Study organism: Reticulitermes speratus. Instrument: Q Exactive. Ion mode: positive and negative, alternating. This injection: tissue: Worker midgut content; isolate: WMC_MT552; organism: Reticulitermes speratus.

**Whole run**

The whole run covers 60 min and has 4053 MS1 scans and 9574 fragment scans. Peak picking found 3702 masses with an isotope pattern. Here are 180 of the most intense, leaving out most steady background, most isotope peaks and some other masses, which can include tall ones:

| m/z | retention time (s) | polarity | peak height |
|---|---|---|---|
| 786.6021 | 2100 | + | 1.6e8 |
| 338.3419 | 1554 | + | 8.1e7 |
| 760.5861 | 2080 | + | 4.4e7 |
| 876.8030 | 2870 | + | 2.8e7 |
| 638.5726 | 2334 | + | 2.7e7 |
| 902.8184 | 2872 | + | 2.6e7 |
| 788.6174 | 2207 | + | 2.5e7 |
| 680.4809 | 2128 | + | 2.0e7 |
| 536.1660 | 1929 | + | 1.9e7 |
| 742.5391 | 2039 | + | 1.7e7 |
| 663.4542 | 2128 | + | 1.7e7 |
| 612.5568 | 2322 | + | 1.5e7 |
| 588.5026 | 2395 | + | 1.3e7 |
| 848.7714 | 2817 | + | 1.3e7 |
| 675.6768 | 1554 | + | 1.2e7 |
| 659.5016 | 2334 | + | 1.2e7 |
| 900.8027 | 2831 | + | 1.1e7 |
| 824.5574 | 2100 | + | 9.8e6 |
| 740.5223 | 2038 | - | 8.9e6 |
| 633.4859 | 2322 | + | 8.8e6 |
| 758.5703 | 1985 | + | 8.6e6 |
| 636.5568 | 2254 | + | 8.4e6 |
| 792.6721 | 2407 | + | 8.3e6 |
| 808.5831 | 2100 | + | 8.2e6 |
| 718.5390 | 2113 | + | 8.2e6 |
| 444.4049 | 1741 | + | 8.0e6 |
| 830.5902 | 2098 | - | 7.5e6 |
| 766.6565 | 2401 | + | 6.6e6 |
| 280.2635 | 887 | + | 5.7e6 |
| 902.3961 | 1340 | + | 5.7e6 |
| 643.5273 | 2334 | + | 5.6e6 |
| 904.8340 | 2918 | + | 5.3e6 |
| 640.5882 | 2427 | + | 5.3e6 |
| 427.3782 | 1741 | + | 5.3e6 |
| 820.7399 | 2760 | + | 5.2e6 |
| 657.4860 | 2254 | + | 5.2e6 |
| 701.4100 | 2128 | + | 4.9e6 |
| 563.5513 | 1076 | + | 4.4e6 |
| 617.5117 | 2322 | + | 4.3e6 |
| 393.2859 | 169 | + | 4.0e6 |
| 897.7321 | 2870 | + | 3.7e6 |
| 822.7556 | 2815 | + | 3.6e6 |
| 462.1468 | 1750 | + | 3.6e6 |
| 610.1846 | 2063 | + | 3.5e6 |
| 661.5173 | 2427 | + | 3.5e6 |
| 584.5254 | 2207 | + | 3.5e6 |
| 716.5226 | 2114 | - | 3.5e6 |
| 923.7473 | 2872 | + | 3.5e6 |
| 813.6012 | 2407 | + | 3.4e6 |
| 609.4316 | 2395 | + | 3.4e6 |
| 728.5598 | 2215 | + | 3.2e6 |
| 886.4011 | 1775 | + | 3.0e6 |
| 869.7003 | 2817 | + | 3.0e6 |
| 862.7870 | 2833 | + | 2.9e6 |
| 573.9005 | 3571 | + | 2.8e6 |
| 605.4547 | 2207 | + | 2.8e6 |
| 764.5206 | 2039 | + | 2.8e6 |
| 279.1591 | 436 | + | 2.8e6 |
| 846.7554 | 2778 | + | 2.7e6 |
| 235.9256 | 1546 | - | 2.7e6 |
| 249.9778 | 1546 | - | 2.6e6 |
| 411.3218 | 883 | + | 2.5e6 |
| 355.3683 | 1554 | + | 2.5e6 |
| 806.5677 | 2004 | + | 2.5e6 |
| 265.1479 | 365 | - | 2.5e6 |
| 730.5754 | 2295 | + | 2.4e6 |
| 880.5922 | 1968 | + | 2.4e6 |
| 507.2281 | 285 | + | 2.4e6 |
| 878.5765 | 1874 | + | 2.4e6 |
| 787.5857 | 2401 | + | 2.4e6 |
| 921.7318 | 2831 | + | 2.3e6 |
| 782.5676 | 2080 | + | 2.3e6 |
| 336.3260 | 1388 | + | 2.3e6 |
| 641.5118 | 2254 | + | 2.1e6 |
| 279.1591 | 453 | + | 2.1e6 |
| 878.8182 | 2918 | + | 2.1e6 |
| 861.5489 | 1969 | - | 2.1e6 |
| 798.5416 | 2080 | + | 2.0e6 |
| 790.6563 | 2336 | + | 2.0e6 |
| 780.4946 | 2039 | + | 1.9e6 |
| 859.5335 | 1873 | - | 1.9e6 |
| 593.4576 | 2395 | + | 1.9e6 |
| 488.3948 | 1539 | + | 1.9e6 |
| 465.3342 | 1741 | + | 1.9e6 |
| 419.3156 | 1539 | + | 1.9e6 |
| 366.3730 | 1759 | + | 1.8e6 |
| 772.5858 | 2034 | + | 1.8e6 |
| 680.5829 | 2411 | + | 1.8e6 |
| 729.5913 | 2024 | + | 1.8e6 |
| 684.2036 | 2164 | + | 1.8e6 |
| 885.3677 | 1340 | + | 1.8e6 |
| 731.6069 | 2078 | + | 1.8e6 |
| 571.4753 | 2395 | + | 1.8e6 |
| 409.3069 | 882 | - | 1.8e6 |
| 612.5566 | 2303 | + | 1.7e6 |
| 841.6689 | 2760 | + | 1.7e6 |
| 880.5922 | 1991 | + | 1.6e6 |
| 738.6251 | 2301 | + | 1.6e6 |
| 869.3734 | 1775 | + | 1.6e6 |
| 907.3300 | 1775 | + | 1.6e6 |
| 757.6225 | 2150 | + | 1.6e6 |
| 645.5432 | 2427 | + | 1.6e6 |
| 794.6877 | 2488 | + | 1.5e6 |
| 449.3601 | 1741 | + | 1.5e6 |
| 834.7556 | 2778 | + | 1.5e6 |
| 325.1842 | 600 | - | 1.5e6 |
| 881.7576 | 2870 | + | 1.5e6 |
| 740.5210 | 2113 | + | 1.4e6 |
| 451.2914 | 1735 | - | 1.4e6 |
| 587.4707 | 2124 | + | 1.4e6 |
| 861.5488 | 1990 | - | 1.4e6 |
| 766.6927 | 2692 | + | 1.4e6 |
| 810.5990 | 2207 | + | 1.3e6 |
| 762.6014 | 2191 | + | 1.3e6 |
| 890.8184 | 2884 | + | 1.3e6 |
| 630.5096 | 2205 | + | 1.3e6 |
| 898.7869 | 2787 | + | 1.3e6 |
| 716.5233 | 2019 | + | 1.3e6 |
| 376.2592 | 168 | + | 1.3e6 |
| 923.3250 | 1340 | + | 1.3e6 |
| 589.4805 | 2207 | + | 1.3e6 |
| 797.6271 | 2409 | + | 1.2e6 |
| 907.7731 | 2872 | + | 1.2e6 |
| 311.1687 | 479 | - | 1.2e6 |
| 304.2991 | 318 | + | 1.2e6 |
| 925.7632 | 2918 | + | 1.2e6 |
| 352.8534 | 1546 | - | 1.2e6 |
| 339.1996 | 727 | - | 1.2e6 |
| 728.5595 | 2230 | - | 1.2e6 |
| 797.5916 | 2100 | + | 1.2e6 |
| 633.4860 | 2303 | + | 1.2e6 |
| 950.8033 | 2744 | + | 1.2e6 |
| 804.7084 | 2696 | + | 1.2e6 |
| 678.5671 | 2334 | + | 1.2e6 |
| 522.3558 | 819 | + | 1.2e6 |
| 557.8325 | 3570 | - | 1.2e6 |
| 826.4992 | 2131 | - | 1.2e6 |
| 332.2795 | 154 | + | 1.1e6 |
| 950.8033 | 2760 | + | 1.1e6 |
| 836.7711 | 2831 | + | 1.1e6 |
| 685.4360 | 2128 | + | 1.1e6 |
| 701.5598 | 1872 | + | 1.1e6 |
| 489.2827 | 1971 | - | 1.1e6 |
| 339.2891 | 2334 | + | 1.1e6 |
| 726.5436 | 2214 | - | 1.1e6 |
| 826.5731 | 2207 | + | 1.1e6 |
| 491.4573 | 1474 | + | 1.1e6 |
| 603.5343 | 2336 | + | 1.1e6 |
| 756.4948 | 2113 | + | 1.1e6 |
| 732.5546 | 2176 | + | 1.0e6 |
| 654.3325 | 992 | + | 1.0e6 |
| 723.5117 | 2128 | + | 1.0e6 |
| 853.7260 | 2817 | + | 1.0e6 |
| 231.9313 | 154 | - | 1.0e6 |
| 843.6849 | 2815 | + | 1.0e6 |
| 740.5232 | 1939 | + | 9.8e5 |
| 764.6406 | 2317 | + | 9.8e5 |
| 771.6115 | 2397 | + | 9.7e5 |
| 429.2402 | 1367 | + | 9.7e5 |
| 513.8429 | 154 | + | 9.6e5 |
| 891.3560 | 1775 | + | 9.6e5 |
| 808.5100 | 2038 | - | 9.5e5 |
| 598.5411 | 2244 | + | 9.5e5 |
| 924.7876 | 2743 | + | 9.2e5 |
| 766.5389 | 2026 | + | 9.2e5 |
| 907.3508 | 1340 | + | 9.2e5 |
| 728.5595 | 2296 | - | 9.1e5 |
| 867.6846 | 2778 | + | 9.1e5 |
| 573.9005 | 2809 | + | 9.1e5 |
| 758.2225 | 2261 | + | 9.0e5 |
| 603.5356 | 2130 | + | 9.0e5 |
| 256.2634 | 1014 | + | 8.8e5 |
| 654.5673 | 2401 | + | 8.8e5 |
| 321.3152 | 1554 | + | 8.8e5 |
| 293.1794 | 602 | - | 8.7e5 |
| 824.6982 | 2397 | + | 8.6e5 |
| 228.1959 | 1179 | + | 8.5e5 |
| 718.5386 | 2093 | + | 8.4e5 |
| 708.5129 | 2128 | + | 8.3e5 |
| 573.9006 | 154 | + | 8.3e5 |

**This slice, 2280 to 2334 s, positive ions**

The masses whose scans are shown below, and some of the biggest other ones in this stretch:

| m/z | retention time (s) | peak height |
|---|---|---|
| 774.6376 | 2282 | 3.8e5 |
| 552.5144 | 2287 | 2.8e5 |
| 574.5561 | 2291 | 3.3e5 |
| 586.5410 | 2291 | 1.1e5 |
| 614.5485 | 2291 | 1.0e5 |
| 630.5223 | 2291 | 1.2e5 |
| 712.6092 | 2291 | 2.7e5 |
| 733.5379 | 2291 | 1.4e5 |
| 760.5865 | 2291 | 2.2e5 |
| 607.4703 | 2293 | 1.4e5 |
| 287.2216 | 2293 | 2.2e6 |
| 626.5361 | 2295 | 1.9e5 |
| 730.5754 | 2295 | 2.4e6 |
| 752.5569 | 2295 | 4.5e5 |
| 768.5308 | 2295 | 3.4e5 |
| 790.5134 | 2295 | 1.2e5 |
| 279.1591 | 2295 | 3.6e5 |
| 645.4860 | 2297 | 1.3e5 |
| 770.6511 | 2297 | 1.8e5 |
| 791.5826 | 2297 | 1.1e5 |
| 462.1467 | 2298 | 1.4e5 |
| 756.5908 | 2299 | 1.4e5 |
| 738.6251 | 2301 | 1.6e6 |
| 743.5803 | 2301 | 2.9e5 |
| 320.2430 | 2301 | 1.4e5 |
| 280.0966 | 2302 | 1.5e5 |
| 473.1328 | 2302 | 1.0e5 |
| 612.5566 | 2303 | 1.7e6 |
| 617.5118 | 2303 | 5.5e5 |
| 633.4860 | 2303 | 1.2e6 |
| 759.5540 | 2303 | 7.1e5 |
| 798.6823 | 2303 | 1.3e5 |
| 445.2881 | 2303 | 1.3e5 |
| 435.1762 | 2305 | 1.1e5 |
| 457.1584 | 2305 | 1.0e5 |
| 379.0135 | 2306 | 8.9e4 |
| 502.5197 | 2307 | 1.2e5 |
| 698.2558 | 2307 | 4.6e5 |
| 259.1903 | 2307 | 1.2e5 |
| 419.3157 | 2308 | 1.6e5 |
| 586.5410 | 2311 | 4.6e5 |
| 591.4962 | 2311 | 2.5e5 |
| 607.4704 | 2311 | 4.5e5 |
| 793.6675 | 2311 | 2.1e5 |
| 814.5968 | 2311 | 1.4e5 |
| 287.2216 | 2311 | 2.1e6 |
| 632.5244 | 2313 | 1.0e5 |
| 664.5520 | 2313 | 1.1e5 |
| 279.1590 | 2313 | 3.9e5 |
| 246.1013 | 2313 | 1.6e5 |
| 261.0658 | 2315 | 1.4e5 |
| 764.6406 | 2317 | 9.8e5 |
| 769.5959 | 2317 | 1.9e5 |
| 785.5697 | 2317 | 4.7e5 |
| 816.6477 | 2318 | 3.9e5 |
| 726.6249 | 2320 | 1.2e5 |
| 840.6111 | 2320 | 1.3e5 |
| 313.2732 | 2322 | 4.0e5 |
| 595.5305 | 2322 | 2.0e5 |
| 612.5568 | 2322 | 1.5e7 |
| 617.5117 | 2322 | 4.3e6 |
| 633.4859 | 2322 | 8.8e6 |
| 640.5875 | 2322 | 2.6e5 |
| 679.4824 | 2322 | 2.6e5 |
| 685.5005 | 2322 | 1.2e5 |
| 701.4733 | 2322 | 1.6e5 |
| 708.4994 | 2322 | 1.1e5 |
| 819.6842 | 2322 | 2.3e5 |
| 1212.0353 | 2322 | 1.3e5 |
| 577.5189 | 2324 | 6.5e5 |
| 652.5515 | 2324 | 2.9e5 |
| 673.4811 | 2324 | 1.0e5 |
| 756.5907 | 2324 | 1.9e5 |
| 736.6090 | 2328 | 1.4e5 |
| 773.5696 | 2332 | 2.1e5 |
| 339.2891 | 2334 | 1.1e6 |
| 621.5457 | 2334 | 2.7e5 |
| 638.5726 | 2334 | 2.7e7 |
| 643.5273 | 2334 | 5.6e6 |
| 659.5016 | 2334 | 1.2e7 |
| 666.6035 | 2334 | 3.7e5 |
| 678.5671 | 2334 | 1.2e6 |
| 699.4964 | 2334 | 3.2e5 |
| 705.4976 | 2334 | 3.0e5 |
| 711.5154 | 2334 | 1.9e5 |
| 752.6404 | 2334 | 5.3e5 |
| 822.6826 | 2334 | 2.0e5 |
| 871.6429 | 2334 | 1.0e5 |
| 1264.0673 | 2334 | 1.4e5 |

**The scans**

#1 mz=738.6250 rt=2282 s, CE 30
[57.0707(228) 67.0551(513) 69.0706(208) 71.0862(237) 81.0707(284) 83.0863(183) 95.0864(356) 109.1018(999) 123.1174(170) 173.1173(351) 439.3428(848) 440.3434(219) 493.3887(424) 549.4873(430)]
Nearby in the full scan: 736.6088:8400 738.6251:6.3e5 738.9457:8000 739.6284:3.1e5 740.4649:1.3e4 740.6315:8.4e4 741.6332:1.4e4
Tentative composition C44H84NO7+.
Assigned peaks: 57.0707 C4H9+; 67.0551 C5H7+; 69.0706 C5H9+; 71.0862 C5H11+; 81.0707 C6H9+; 83.0863 C6H11+; 95.0864 C7H11+; 109.1018 C8H13+; 123.1174 C9H15+; 173.1173 C9H17O3+; 439.3428 C26H47O5+

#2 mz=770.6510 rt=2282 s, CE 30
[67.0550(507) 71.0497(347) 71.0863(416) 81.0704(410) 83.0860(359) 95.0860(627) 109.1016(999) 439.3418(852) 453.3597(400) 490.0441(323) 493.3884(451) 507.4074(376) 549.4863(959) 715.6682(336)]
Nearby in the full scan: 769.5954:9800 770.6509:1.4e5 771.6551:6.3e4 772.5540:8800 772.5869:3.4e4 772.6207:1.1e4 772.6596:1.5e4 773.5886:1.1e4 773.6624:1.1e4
Tentative composition C45H88NO8+. Confidence 0.54.
Assigned peaks: 67.0550 C5H7+; 71.0497 C4H7O+; 71.0863 C5H11+; 81.0704 C6H9+; 83.0860 C6H11+; 95.0860 C7H11+; 109.1016 C8H13+; 439.3418 C26H47O5+; 453.3597 C27H49O5+

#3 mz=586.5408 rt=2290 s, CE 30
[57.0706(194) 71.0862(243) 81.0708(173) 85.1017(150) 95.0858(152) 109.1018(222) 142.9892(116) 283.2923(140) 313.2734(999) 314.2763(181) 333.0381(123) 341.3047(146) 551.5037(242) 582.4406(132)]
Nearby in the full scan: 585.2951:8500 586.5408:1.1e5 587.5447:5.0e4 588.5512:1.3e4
diacylglycerol; DG 16:0_16:0; C35H68O5; [M+NH4]+. The spectrum gives chain length, not branching or attachment site.
Assigned peaks: 57.0706 C4H9+; 71.0862 C5H11+; 81.0708 C6H9+; 85.1017 C6H13+; 95.0858 C7H11+; 109.1018 C8H13+; 551.5037 C35H67O4+ (H2O + NH3 lost)

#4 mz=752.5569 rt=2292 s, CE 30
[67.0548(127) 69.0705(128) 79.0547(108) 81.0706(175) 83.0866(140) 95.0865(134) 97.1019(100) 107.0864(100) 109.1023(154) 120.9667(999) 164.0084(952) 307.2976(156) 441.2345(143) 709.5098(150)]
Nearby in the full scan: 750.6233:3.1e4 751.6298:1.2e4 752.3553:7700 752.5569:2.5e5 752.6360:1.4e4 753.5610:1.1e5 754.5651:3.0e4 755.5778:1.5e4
Tentative composition C41H80NNaO7P+. Confidence 0.86. Likely class: Glycerophospholipids.
Assigned peaks: 67.0548 C5H7+; 69.0705 C5H9+; 79.0547 C6H7+; 81.0706 C6H9+; 83.0866 C6H11+; 95.0865 C7H11+; 97.1019 C7H13+; 107.0864 C8H11+; 109.1023 C8H13+; 164.0084 C2H8NNaO4P+; 307.2976 C19H40NaO+

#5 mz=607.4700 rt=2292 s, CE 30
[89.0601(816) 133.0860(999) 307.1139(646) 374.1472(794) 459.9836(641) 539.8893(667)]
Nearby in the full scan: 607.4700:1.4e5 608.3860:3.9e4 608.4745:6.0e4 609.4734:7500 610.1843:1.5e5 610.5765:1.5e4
Appears at about the same time as scan 3, and the two masses fit one molecule, C35H68O5, as [M+NH4]+ there and [M+K]+ here. That would make the ion C35H68KO5+.

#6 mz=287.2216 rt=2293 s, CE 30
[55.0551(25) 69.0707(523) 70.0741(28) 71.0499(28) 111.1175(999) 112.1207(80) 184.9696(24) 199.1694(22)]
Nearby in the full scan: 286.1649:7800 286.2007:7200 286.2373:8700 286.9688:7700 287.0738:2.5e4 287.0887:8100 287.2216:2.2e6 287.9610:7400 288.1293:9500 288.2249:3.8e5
Putatively 2,2,4-Trimethyl-1,3-pentadienol diisobutyrate (C16H30O4, [M+H]+): CC(C)C(=O)OCC(C)(C)C(OC(=O)C(C)C)C(C)C No standard was run, so an isomer is possible.
Assigned peaks: 55.0551 C4H7+; 69.0707 C5H9+; 71.0499 C4H7O+ (*C(=O)C(C)C); 111.1175 C8H15+

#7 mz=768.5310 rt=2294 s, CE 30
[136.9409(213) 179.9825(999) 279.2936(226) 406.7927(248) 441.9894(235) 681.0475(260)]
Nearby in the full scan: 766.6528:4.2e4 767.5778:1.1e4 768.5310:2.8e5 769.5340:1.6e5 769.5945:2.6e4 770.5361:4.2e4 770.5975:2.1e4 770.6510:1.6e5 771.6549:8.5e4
Appears at about the same time as scan 4, and the two masses fit one molecule, C41H80NO7P, as [M+Na]+ there and [M+K]+ here. Probably PE O-36:2, C41H80NO7P, as [M+K]+. Another ion of the same compound would help confirm this. Confidence 0.71.
Assigned peaks: 179.9825 C2H8KNO4P+

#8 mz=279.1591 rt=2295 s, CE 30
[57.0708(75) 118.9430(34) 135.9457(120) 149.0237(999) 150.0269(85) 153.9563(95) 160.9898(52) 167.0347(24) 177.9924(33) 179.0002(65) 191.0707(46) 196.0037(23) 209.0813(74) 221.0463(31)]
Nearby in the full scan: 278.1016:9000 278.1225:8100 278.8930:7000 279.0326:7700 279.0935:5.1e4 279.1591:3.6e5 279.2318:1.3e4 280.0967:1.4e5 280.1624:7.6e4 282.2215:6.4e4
C16H23O4+; most likely C16H22O4 as [M+H]+. No structure assigned. Confidence 1.00. Likely class: Benzene and substituted derivatives.
Assigned peaks: 57.0708 C4H9+; 149.0237 C8H5O3+; 191.0707 C11H11O3+ (C5H12O lost); 209.0813 C11H13O4+ (C5H10 lost)

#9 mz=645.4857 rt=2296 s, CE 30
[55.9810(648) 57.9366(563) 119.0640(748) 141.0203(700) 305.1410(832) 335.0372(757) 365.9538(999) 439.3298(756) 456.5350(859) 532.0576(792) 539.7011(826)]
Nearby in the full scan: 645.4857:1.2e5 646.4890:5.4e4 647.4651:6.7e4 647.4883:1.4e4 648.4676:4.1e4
The ion is C38H70KO5+. Another ion of the same compound would help confirm this. Some main peaks are unassigned, so the spectrum may be mixed.

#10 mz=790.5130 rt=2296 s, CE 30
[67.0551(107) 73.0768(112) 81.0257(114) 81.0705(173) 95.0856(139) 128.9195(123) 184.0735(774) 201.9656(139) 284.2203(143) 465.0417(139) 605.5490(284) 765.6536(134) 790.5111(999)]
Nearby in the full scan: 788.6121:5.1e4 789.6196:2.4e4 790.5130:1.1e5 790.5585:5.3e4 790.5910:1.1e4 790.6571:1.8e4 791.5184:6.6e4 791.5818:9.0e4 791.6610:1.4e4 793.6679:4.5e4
Tentative composition C41H79KNNaO7P+. Another ion of the same compound would help confirm this. Confidence 0.75.
Assigned peaks: 67.0551 C5H7+; 81.0705 C6H9+; 95.0856 C7H11+; 284.2203 C14H31NNaO3+; 605.5490 C37H74NaO4+; 790.5111 precursor

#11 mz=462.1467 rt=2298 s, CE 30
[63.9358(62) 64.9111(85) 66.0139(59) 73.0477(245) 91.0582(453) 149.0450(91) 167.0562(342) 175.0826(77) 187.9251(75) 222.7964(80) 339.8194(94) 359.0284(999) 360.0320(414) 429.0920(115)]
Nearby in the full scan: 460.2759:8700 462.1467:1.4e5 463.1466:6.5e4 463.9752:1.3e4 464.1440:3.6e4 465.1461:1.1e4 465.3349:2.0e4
Reads as siloxane background ion. Confidence 0.95.

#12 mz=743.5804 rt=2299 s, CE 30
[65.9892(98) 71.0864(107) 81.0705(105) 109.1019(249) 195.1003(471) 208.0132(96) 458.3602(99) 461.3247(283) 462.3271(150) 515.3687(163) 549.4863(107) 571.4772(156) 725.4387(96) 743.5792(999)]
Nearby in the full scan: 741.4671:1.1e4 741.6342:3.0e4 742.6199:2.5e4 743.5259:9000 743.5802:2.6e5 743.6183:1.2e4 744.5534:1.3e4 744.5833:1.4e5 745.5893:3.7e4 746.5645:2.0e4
This mass peaks at the same time as that of scan 1, and the two masses fit one molecule, C44H80O7, as [M+NH4]+ there and [M+Na]+ here. The ion is then C44H80NaO7+.
Assigned peaks: 71.0864 C5H11+; 81.0705 C6H9+; 109.1019 C8H13+; 195.1003 C9H16NaO3+; 461.3247 C26H46NaO5+; 549.4863 C33H66NaO4+; 743.5792 precursor

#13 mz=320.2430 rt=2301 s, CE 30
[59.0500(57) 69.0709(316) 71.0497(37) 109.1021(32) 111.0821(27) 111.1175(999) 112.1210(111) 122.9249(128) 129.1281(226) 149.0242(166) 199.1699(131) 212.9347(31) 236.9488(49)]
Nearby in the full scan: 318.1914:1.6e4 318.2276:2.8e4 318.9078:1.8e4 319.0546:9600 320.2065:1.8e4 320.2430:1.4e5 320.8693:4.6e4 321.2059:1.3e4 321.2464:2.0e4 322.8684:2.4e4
C16H34NO5+; most likely C16H30O5 as [M+NH4]+. No structure assigned. Confidence 0.95.
Assigned peaks: 59.0500 C3H7O+; 69.0709 C5H9+; 111.1175 C8H15+; 129.1281 C8H17O+; 199.1699 C12H23O2+

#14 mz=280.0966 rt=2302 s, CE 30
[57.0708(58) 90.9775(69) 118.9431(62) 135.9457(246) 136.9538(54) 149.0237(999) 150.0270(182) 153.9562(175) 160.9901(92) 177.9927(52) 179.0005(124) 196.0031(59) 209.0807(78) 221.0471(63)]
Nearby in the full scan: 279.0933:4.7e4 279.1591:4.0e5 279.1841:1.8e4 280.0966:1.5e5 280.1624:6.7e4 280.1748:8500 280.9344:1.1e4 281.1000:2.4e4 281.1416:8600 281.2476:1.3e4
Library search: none. Candidate ion formulas, none certain: C17H14NO3+, score 0.63. If right, neutral C17H13NO3, [M+H]+.

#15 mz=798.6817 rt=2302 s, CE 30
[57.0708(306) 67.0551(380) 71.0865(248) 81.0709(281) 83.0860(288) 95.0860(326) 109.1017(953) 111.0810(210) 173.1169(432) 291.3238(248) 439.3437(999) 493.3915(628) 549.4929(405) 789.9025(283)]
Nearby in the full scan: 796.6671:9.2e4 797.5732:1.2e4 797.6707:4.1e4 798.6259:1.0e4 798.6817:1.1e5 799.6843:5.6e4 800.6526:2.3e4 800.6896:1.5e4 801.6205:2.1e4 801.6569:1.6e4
Tentative composition C47H92NO8+.
Assigned peaks: 57.0708 C4H9+; 67.0551 C5H7+; 71.0865 C5H11+; 81.0709 C6H9+; 83.0860 C6H11+; 95.0860 C7H11+; 109.1017 C8H13+; 111.0810 C7H11O+; 173.1169 C9H17O3+; 439.3437 C26H47O5+

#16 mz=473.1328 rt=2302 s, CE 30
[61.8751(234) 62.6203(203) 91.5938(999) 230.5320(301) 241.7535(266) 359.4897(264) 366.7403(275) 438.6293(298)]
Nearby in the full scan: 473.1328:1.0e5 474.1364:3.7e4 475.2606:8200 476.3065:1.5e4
Tentative composition C21H26KN2O8+. Another ion of the same compound would help confirm this. Some main peaks are unassigned, so the spectrum may be mixed.

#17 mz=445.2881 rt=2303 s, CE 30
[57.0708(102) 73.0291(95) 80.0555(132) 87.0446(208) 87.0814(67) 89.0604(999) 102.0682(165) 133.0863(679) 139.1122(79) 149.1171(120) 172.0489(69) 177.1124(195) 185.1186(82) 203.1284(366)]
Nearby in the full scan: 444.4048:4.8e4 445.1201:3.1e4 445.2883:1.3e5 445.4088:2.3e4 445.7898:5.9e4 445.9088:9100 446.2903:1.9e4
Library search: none. No confident formula.

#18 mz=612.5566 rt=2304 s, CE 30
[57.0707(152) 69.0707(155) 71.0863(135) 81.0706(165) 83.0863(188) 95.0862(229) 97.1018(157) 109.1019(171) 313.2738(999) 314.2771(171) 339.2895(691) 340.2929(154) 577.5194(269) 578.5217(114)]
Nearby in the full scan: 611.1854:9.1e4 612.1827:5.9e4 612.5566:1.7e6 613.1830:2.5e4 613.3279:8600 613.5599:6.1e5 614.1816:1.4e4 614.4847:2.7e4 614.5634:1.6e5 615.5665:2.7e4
Fragments are those of a diacylglycerol. Mass fits DG 16:0_18:1, C37H70O5, as [M+NH4]+.
Assigned peaks: 57.0707 C4H9+; 69.0707 C5H9+; 71.0863 C5H11+; 81.0706 C6H9+; 83.0863 C6H11+; 95.0862 C7H11+; 97.1018 C7H13+; 109.1019 C8H13+; 313.2738 C19H37O3+; 339.2895 C21H39O3+; 577.5194 C37H69O4+ (H2O + NH3 lost)

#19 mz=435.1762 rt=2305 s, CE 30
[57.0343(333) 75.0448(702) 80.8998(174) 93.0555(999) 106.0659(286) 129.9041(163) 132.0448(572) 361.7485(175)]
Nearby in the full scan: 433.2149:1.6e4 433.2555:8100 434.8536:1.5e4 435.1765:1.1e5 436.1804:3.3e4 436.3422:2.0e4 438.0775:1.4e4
Tentative composition C21H27N2O8+. Confidence 0.63.
Assigned peaks: 57.0343 C3H5O+; 75.0448 C3H7O2+; 93.0555 C3H9O3+; 106.0659 C7H8N+; 132.0448 C8H6NO+
Chance of each structure for C21H26N2O8 [M+H]+: O=C(Nc1ccc(Cc2ccc(NC(=O)OCC(O)CO)cc2)cc1)OCC(O)CO (in silico) 0.18; not listed 0.82

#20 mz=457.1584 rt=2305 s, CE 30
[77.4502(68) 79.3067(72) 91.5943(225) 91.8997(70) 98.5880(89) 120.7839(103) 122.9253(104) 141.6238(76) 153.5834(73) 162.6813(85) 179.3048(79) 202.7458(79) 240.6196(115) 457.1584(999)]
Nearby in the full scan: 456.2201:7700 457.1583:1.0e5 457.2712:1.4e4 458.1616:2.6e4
Tentative composition C21H26N2NaO8+. Another ion of the same compound would help confirm this.

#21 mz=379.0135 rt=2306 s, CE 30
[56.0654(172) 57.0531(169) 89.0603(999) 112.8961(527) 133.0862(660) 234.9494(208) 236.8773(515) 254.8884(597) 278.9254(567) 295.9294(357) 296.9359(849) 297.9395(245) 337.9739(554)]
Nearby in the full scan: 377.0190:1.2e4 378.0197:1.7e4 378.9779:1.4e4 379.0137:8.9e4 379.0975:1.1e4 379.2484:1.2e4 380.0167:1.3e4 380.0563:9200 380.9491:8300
Reads as inorganic or metal-containing ion. Confidence 0.80.

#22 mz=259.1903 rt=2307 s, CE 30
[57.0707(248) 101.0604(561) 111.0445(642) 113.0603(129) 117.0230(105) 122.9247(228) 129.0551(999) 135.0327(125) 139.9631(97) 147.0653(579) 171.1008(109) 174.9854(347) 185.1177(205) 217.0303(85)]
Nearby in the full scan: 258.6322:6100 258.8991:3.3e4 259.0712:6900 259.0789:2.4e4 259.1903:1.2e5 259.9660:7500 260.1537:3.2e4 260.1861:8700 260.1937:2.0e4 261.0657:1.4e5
[M+H]+ of C14H26O4; best candidate, uncertain: dibutyladipate, CCCCOC(=O)CCCCC(=O)OCCCC. Confidence 0.54. Likely class: Fatty Acyls.
Assigned peaks: 57.0707 C4H9+; 101.0604 C5H9O2+; 111.0445 C6H7O2+; 113.0603 C6H9O2+; 129.0551 C6H9O3+; 147.0653 C6H11O4+; 185.1177 C10H17O3+ (C4H10O lost)
Chance of each structure for C14H26O4 [M+H]+: dibutyladipate, CCCCOC(=O)CCCCC(=O)OCCCC 0.54; Diisobutyl adipate, CC(C)COC(=O)CCCCC(=O)OCC(C)C 0.19; not listed 0.27

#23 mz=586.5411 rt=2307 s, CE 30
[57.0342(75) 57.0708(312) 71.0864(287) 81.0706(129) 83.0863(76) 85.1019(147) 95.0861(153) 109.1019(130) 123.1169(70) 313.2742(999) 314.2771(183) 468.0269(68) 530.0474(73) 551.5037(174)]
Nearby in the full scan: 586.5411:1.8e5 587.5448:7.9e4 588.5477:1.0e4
Lipid: DG 16:0_16:0 (C35H68O5, [M+NH4]+).
Assigned peaks: 57.0342 C3H5O+; 57.0708 C4H9+; 71.0864 C5H11+; 81.0706 C6H9+; 83.0863 C6H11+; 85.1019 C6H13+; 95.0861 C7H11+; 109.1019 C8H13+; 123.1169 C9H15+; 313.2742 C19H37O3+; 551.5037 C35H67O4+ (H2O + NH3 lost)

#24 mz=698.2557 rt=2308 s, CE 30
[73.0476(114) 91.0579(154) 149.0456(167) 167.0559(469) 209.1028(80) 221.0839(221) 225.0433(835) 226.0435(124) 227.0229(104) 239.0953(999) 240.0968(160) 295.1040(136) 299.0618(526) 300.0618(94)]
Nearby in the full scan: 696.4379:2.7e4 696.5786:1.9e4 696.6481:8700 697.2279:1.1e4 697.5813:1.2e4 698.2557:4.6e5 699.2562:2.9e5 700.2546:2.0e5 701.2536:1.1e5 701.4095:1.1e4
Reads as siloxane background ion. Confidence 0.95.

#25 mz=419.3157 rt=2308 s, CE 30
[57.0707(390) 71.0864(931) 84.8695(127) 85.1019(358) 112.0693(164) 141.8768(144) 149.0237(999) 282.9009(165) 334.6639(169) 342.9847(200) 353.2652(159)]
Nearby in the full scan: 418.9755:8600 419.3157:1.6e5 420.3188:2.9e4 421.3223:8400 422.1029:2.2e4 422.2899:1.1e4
C26H43O4+; most likely C26H42O4 as [M+H]+. No structure assigned. Confidence 0.94. Likely class: Benzene and substituted derivatives.
Assigned peaks: 57.0707 C4H9+; 71.0864 C5H11+; 85.1019 C6H13+; 149.0237 C8H5O3+

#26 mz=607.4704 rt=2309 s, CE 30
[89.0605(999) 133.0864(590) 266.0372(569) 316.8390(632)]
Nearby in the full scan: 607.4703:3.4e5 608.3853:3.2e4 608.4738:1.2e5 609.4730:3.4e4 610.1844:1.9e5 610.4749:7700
Comes out with scan 23, and the two masses fit one molecule, C35H68O5, as [M+NH4]+ there and [M+K]+ here. That would make the ion C35H68KO5+.

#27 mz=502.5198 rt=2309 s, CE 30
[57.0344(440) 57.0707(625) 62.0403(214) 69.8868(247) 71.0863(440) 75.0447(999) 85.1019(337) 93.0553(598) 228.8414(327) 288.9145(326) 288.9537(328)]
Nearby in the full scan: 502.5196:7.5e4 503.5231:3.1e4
A weak lead: MG O-28:0, C31H64O3, [M+NH4]+. Confidence 0.68.
Assigned peaks: 57.0344 C3H5O+; 57.0707 C4H9+; 71.0863 C5H11+; 75.0447 C3H7O2+; 85.1019 C6H13+; 93.0553 C3H9O3+

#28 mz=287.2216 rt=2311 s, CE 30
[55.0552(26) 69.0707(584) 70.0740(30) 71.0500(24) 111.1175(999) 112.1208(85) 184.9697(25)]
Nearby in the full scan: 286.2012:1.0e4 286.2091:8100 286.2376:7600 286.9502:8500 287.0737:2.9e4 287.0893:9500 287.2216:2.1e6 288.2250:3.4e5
Level 2: 2,2,4-Trimethyl-1,3-pentadienol diisobutyrate | C16H30O4 | [M+H]+ | CC(C)C(OC(=O)C(C)C)C(C)(C)COC(=O)C(C)C No standard was run, so an isomer is possible.
Assigned peaks: 55.0552 C4H7+; 69.0707 C5H9+; 71.0500 C4H7O+ (*C(=O)C(C)C); 111.1175 C8H15+

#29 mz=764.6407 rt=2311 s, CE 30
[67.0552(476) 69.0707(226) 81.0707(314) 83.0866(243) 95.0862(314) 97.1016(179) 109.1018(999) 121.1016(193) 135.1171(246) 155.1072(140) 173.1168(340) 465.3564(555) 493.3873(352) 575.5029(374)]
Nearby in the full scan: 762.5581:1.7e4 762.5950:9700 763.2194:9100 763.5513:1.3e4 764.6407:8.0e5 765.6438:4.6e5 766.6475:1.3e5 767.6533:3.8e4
Tentative composition C46H86NO7+.
Assigned peaks: 67.0552 C5H7+; 69.0707 C5H9+; 81.0707 C6H9+; 83.0866 C6H11+; 95.0862 C7H11+; 97.1016 C7H13+; 109.1018 C8H13+; 121.1016 C9H13+; 135.1171 C10H15+; 155.1072 C9H15O2+; 173.1168 C9H17O3+

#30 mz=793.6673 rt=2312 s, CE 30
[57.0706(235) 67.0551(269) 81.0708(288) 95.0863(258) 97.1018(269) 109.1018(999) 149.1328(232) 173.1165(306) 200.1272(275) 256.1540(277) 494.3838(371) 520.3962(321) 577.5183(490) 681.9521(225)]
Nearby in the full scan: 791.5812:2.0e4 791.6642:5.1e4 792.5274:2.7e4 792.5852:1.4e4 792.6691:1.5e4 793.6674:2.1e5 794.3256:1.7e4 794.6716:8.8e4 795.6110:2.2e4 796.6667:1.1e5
Tentative composition C47H89N2O7+. Another ion of the same compound would help confirm this. Confidence 0.53.
Assigned peaks: 57.0706 C4H9+; 67.0551 C5H7+; 81.0708 C6H9+; 95.0863 C7H11+; 97.1018 C7H13+; 109.1018 C8H13+; 149.1328 C11H17+; 577.5183 C32H69N2O6+

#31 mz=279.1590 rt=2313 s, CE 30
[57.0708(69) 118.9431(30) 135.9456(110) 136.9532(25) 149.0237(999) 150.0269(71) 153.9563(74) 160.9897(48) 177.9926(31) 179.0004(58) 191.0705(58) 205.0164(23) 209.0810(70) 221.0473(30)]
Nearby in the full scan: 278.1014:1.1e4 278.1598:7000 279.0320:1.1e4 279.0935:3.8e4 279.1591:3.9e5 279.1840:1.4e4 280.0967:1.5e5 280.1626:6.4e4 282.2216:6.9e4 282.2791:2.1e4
C16H23O4+; most likely C16H22O4 as [M+H]+. No structure assigned. Confidence 1.00. Likely class: Benzene and substituted derivatives.
Assigned peaks: 57.0708 C4H9+; 149.0237 C8H5O3+; 191.0705 C11H11O3+ (C5H12O lost); 209.0810 C11H13O4+ (C5H10 lost)

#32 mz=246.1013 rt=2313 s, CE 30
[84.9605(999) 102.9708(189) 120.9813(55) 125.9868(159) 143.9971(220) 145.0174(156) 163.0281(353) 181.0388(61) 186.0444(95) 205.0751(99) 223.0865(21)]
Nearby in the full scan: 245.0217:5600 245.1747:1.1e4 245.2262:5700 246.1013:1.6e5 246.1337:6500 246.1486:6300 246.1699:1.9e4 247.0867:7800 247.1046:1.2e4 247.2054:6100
Probably not a sample metabolite as such: calcium adduct ion, CaC9H20NO4+. Confidence 0.85.

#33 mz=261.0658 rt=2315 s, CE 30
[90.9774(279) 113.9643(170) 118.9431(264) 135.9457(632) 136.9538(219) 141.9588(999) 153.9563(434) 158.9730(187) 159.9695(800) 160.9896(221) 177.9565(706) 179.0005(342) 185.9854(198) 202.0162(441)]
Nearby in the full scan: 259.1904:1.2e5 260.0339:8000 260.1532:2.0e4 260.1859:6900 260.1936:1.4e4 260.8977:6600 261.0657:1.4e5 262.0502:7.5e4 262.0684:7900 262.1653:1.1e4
Probably not a sample metabolite as such: iron adduct ion, FeC9H19NO4+. Confidence 0.83.

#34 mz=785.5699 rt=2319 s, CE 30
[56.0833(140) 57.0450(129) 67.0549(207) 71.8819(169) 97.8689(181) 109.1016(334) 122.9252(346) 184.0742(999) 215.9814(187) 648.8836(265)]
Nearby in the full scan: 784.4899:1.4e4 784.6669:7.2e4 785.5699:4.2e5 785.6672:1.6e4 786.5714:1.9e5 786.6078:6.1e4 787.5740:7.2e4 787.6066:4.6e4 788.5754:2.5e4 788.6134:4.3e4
Appears at about the same time as scan 29, and together they fit one molecule, C46H82O7, as [M+NH4]+ there and [M+K]+ here. From this scan alone: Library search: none. No confident formula.

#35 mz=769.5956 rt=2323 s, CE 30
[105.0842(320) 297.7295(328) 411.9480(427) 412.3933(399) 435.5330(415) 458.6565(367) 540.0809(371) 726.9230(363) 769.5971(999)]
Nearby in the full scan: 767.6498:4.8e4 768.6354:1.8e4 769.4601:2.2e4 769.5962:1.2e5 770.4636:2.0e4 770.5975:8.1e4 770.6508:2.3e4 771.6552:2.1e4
Appears at about the same time as scan 29, and the two masses fit one molecule, C46H82O7, as [M+NH4]+ there and [M+Na]+ here. The ion is then C46H82NaO7+.

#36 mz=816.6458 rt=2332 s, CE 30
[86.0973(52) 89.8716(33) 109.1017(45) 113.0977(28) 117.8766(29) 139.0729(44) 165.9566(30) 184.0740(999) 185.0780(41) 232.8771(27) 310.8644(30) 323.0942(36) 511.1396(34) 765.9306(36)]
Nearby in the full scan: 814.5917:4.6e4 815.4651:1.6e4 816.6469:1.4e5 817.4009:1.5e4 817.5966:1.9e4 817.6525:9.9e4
PC 38:1, C46H90NO8P, [M+H]+; phosphatidylcholine by its class-specific fragments. Only the total of carbons and double bonds is known.
Assigned peaks: 86.0973 C5H12N+; 109.1017 C8H13+; 184.0740 C5H15NO4P+

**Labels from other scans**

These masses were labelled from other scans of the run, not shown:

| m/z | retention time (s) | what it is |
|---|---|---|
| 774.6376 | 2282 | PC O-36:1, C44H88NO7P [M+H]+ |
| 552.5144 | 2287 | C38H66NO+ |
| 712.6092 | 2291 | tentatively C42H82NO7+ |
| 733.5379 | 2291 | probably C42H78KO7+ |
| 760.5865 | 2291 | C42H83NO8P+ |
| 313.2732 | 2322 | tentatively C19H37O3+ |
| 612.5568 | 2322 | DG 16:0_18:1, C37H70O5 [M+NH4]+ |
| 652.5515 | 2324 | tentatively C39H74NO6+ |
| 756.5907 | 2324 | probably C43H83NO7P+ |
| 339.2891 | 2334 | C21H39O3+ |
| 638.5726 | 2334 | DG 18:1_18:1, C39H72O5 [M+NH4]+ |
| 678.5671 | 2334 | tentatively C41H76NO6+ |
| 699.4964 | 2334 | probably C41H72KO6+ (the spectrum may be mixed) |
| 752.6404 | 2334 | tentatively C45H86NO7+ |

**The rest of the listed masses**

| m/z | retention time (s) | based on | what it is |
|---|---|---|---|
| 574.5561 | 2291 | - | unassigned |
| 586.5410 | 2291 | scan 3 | DG 16:0_16:0, C35H68O5 [M+NH4]+ |
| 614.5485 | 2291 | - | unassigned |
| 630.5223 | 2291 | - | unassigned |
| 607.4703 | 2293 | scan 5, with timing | probably [M+K]+ of the molecule that gives 586.5410 (DG 16:0_16:0) |
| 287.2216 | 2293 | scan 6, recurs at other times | putatively 2,2,4-Trimethyl-1,3-pentadienol diisobutyrate, C16H30O4 [M+H]+, usually a lab contaminant (perhaps background, or a peak's tail) |
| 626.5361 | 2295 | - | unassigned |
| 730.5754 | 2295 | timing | probably [M+H]+ of the molecule that gives 768.5308 (likely PE O-36:2) |
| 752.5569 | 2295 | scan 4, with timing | probably [M+Na]+ of the molecule that gives 768.5308 (likely PE O-36:2) |
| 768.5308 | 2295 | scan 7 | likely PE O-36:2, C41H80NO7P [M+K]+ |
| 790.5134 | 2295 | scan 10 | tentatively C41H79KNNaO7P+ |
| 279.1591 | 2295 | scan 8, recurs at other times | probably C16H22O4 [M+H]+ (perhaps background, or a peak's tail) |
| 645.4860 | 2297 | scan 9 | probably C38H70KO5+ (the spectrum may be mixed) |
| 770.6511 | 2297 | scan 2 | tentatively C45H88NO8+ |
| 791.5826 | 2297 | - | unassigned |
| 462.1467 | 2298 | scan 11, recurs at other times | probably a siloxane background ion (perhaps background, or a peak's tail) |
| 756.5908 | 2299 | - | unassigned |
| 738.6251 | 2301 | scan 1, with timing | probably [M+NH4]+ of the molecule that gives 743.5803 (tentatively C44H80O7) |
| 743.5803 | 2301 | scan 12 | tentatively C44H80NaO7+, which with 738.6251 and 759.5540 fits [M+Na]+ of C44H80O7 |
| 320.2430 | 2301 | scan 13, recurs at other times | probably C16H30O5 [M+NH4]+ (perhaps background, or a peak's tail) |
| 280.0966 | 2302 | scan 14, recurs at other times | unassigned (perhaps background, or a peak's tail) |
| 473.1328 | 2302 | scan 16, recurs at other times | tentatively C21H26KN2O8+ (the spectrum may be mixed) (perhaps background, or a peak's tail) |
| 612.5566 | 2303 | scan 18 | DG 16:0_18:1, C37H70O5 [M+NH4]+ |
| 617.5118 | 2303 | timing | probably [M+Na]+ of the molecule that gives 612.5566 (DG 16:0_18:1) |
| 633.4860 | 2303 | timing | probably [M+K]+ of the molecule that gives 612.5566 (DG 16:0_18:1) |
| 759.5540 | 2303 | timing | probably [M+K]+ of the molecule that gives 743.5803 (tentatively C44H80O7) |
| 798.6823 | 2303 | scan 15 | tentatively C47H92NO8+ |
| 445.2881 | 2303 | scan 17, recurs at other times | unassigned (perhaps background, or a peak's tail) |
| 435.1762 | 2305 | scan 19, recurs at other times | tentatively C21H27N2O8+ (perhaps background, or a peak's tail) |
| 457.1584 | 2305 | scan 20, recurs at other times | tentatively C21H26N2NaO8+ (perhaps background, or a peak's tail) |
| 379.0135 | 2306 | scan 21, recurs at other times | probably an inorganic or metal-containing ion (perhaps background, or a peak's tail) |
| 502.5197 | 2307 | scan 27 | tentatively MG O-28:0, C31H64O3 [M+NH4]+ |
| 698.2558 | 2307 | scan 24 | probably a siloxane background ion |
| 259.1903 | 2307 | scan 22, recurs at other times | tentatively dibutyladipate, C14H26O4 [M+H]+, usually a lab contaminant (perhaps background, or a peak's tail) |
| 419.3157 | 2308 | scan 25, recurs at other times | probably C26H42O4 [M+H]+ (perhaps background, or a peak's tail) |
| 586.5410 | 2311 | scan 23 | DG 16:0_16:0, C35H68O5 [M+NH4]+ |
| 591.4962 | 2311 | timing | probably [M+Na]+ of the molecule that gives 586.5410 (DG 16:0_16:0) |
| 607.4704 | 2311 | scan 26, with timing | probably [M+K]+ of the molecule that gives 586.5410 (DG 16:0_16:0) |
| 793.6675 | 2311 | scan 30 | tentatively C47H89N2O7+ |
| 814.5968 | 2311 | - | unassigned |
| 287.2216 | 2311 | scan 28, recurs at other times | putatively 2,2,4-Trimethyl-1,3-pentadienol diisobutyrate, C16H30O4 [M+H]+, usually a lab contaminant (perhaps background, or a peak's tail) |
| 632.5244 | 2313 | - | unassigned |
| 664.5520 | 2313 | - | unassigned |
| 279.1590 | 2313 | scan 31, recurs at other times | probably C16H22O4 [M+H]+ (perhaps background, or a peak's tail) |
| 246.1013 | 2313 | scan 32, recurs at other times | probably a calcium adduct ion (perhaps background, or a peak's tail) |
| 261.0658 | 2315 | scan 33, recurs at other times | probably an iron adduct ion (perhaps background, or a peak's tail) |
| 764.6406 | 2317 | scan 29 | tentatively C46H86NO7+, which with 769.5959 and 785.5697 fits [M+NH4]+ of C46H82O7 |
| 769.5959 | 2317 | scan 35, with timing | probably [M+Na]+ of the molecule that gives 764.6406 (tentatively C46H82O7) |
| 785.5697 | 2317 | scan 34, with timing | probably [M+K]+ of the molecule that gives 764.6406 (tentatively C46H82O7) |
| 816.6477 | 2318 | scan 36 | PC 38:1, C46H90NO8P [M+H]+ |
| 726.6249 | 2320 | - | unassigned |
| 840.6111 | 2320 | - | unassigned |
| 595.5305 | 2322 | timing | probably [M+H]+ of the molecule that gives 612.5568 (DG 16:0_18:1) |
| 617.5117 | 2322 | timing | probably [M+Na]+ of the molecule that gives 612.5568 (DG 16:0_18:1) |
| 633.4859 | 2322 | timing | probably [M+K]+ of the molecule that gives 612.5568 (DG 16:0_18:1) |
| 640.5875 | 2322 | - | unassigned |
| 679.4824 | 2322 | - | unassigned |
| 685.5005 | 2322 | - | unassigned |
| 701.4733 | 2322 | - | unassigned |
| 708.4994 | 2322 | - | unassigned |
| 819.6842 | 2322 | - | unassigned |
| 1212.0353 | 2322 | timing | probably [2M+Na]+ of the molecule that gives 612.5568 (DG 16:0_18:1) |
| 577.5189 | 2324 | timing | probably [M+H-H2O]+ of the molecule that gives 612.5568 (DG 16:0_18:1) |
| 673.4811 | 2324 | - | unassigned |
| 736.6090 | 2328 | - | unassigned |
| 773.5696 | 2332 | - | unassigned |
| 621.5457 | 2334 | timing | probably [M+H]+ of the molecule that gives 638.5726 (DG 18:1_18:1) |
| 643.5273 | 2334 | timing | probably [M+Na]+ of the molecule that gives 638.5726 (DG 18:1_18:1) |
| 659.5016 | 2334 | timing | probably [M+K]+ of the molecule that gives 638.5726 (DG 18:1_18:1) |
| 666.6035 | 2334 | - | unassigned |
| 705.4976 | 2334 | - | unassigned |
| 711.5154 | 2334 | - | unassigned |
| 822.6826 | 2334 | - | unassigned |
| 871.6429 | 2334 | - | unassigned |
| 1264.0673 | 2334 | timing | probably [2M+Na]+ of the molecule that gives 638.5726 (DG 18:1_18:1) |

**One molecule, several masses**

- At 2291 s, 2 masses probably come from one molecule, DG 16:0_16:0 (C35H68O5): 586.5410 [M+NH4]+ and 607.4703 [M+K]+.
- At 2295 s, 3 masses probably come from one molecule, likely PE O-36:2 (C41H80NO7P): 768.5308 [M+K]+, 730.5754 [M+H]+ and 752.5569 [M+Na]+.
- At 2301 s, 3 masses probably come from one molecule, C44H80O7: 743.5803 [M+Na]+, 738.6251 [M+NH4]+ and 759.5540 [M+K]+.
- At 2303 s, 3 masses probably come from one molecule, DG 16:0_18:1 (C37H70O5): 612.5566 [M+NH4]+, 617.5118 [M+Na]+ and 633.4860 [M+K]+.
- At 2311 s, 3 masses probably come from one molecule, DG 16:0_16:0 (C35H68O5): 586.5410 [M+NH4]+, 591.4962 [M+Na]+ and 607.4704 [M+K]+.
- At 2317 s, 3 masses probably come from one molecule, C46H82O7: 764.6406 [M+NH4]+, 769.5959 [M+Na]+ and 785.5697 [M+K]+.
- At 2322 s, 6 masses probably come from one molecule, DG 16:0_18:1 (C37H70O5): 612.5568 [M+NH4]+, 595.5305 [M+H]+, 617.5117 [M+Na]+, 633.4859 [M+K]+, 577.5189 [M+H-H2O]+ and 1212.0353 [2M+Na]+.
- At 2334 s, 5 masses probably come from one molecule, DG 18:1_18:1 (C39H72O5): 638.5726 [M+NH4]+, 621.5457 [M+H]+, 643.5273 [M+Na]+, 659.5016 [M+K]+ and 1264.0673 [2M+Na]+.